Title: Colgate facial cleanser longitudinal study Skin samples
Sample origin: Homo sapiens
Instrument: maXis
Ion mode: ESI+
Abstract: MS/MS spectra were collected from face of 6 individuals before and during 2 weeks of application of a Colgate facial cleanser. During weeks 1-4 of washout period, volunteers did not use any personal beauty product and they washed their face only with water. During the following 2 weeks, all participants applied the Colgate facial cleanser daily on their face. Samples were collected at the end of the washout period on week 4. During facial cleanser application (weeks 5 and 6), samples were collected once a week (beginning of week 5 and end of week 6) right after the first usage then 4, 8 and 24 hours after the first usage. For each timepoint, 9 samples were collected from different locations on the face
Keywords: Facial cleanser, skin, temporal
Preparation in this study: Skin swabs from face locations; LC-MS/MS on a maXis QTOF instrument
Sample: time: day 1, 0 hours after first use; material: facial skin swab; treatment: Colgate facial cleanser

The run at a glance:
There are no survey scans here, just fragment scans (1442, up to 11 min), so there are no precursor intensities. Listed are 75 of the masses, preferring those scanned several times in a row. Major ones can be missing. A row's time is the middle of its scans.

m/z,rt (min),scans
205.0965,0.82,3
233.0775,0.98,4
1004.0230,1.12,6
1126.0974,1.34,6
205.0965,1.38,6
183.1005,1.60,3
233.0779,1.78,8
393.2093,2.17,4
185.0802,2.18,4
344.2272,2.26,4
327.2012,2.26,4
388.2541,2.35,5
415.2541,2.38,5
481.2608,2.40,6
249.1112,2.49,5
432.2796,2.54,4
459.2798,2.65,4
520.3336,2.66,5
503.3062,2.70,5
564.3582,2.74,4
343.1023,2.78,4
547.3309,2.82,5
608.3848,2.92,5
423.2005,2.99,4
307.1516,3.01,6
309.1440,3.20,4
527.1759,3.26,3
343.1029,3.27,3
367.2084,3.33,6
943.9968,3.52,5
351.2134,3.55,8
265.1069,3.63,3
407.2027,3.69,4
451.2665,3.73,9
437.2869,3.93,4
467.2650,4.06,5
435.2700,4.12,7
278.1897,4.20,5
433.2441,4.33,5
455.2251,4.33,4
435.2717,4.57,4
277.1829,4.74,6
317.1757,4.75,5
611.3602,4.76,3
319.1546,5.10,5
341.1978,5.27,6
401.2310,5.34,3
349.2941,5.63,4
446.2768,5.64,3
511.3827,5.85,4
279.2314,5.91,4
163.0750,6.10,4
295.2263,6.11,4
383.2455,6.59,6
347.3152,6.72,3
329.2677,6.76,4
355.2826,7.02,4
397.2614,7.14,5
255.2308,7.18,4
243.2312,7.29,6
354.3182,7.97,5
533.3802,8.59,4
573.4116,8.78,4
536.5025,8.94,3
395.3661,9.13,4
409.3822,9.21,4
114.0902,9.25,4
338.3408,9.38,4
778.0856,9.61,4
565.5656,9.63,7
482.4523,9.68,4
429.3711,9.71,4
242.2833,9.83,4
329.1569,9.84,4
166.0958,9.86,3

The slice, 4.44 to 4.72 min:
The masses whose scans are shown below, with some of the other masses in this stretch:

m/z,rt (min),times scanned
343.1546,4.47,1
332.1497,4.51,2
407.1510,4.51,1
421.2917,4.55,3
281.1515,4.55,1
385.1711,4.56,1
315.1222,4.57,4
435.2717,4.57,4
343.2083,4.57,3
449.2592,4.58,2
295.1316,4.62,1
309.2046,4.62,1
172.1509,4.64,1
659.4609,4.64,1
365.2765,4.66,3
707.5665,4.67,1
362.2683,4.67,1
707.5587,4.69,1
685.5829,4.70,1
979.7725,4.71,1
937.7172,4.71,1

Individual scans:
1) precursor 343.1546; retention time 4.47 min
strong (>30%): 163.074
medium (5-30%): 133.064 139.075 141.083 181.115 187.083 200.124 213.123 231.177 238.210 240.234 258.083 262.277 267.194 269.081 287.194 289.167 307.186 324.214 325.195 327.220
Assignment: The ion is C20H23O5+. A better scan would help confirm this. Much of the strong signal is not assigned to this ion.

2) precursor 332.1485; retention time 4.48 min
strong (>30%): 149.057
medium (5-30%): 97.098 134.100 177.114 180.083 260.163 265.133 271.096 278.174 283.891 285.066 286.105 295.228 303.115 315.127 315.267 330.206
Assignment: Ion formula probably C18H22NO5+. Much of the strong signal is not assigned to this ion.

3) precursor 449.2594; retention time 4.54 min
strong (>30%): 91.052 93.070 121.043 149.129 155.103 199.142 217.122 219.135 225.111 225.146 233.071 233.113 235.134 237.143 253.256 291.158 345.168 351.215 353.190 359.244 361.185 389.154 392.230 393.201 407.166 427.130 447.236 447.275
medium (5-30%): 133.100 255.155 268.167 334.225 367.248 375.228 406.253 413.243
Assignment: Losses from the precursor: HNCO to 406.253. Small ions: 93.070 C7H9+. Formula: undetermined. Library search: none.

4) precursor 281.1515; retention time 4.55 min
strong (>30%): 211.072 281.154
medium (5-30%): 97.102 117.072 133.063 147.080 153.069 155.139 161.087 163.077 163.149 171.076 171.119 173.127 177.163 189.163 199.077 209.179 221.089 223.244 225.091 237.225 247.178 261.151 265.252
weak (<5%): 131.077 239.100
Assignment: The ion is C19H21O2+. A better scan would help confirm this.

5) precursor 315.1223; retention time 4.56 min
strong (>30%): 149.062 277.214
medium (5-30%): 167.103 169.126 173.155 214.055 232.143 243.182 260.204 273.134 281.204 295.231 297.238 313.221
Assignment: Ion formula probably C18H19O5+. A better scan would help confirm this. Much of the strong signal is not assigned to this ion.

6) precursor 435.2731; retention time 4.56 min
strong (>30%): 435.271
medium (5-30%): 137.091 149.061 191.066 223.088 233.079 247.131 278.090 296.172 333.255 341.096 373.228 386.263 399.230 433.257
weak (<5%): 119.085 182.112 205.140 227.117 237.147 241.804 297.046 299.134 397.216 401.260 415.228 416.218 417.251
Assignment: Ion formula probably C25H39O6+. A better scan would help confirm this.

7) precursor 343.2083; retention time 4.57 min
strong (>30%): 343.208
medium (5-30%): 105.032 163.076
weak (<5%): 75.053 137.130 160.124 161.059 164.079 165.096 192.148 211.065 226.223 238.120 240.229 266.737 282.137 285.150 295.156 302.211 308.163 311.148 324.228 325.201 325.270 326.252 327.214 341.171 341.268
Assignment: Ion formula probably C16H32NaO6+. Another ion of the same compound would help confirm this.

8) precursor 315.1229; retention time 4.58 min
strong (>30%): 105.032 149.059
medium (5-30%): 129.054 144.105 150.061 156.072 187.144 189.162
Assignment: Ion formula probably C18H19O5+. A better scan would help confirm this.
Chance of each structure for C18H18O5 [M+H]+:
- Diethylene glycol dibenzoate, O=C(OCCOCCOC(=O)c1ccccc1)c1ccccc1: 0.13
- none of these: 0.87
Peak assignments:
- 149.059: C9H9O2+
- 129.054: C6H9O3+

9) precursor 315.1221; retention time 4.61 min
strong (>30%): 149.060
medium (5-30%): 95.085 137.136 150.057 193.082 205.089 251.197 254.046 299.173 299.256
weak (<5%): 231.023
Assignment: Ion formula probably C18H19O5+.
Peak assignments:
- 149.060: C9H9O2+
- 95.085: C7H11+

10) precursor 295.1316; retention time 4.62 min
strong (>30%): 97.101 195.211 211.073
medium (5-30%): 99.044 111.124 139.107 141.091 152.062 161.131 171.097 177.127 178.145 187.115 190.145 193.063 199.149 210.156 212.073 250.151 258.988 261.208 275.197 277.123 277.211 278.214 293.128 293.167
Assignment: Ion formula probably C19H19O3+.

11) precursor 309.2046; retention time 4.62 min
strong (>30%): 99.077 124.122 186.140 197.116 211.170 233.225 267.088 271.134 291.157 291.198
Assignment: Ion formula probably C18H29O4+. A better scan would help confirm this.

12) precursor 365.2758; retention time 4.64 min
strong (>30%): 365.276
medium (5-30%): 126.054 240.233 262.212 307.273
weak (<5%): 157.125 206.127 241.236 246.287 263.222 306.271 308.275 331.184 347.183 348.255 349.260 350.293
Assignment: Lauramidopropyl betaine, CCCCCCCCCCCC(=O)NCCC[N+](C)(C)CC(=O)[O-] or a close isomer (C19H38N2O3, [M+Na]+). Class: Carboxylic acids and derivatives.
Peak assignments:
- 365.276: C19H38N2NaO3+ precursor
- 262.212: C15H29NNaO+
- 240.233: C15H30NO+
- 126.054: C6H8NO2+

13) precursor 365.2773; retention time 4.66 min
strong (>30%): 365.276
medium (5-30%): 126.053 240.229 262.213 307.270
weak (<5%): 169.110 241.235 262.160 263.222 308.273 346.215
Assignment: Lauramidopropyl betaine, CCCCCCCCCCCC(=O)NCCC[N+](C)(C)CC(=O)[O-] or a close isomer (C19H38N2O3, [M+Na]+).
Peak assignments:
- 365.276: C19H38N2NaO3+ precursor
- 307.270: C17H36N2NaO+
- 262.213: C15H29NNaO+
- 126.053: C4H9NNaO2+

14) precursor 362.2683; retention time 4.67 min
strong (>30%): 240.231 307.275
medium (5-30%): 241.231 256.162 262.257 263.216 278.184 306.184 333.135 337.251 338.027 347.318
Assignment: The ion is C22H36NO3+. Much of the strong signal is not assigned to this ion.

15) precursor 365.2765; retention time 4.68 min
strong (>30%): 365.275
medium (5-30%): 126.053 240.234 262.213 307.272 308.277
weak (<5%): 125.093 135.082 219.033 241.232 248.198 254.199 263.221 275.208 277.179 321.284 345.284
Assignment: Likely Lauramidopropyl betaine, CCCCCCCCCCCC(=O)NCCC[N+](C)(C)CC(=O)[O-] or a close isomer (C19H38N2O3, [M+Na]+).
Peak assignments:
- 365.275: C19H38N2NaO3+ precursor
- 277.179: C15H26NaO3+
- 275.208: C15H28N2NaO+
- 262.213: C15H29NNaO+
- 248.198: C14H27NNaO+
- 126.053: C4H9NNaO2+
- 125.093: C6H14NaO+

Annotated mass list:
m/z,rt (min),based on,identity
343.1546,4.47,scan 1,probably C20H23O5+ (the spectrum may be mixed)
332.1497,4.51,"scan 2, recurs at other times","tentatively C18H22NO5+ (the spectrum may be mixed) (perhaps background, or a peak's tail)"
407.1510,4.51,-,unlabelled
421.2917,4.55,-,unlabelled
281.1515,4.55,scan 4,probably C19H21O2+
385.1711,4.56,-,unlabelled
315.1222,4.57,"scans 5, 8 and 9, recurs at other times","tentatively C18H19O5+ (the spectrum may be mixed) (perhaps background, or a peak's tail)"
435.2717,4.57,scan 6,tentatively C25H39O6+
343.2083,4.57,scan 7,tentatively C16H32NaO6+
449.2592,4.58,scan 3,unlabelled
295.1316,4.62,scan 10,tentatively C19H19O3+
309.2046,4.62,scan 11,tentatively C18H29O4+
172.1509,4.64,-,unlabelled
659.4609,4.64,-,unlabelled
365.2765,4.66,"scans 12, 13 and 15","Lauramidopropyl betaine or an isomer, C19H38N2O3 [M+Na]+, usually a lab contaminant"
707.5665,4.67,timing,"probably [2M+Na]+ of the molecule that gives 365.2765 (Lauramidopropyl betaine or an isomer), usually a lab contaminant"
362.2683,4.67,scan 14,probably C22H36NO3+ (the spectrum may be mixed)
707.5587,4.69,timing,"probably [2M+Na]+ of the molecule that gives 365.2765 (Lauramidopropyl betaine or an isomer), usually a lab contaminant"
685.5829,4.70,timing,"probably [2M+H]+ of the molecule that gives 365.2765 (Lauramidopropyl betaine or an isomer), usually a lab contaminant"
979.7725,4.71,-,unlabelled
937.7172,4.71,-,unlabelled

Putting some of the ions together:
- At 4.66 min, 4 masses probably come from one molecule, Lauramidopropyl betaine or an isomer (C19H38N2O3), usually a lab contaminant: 365.2765 [M+Na]+, 685.5829 [2M+H]+, 707.5587 [2M+Na]+ and 707.5665 [2M+Na]+.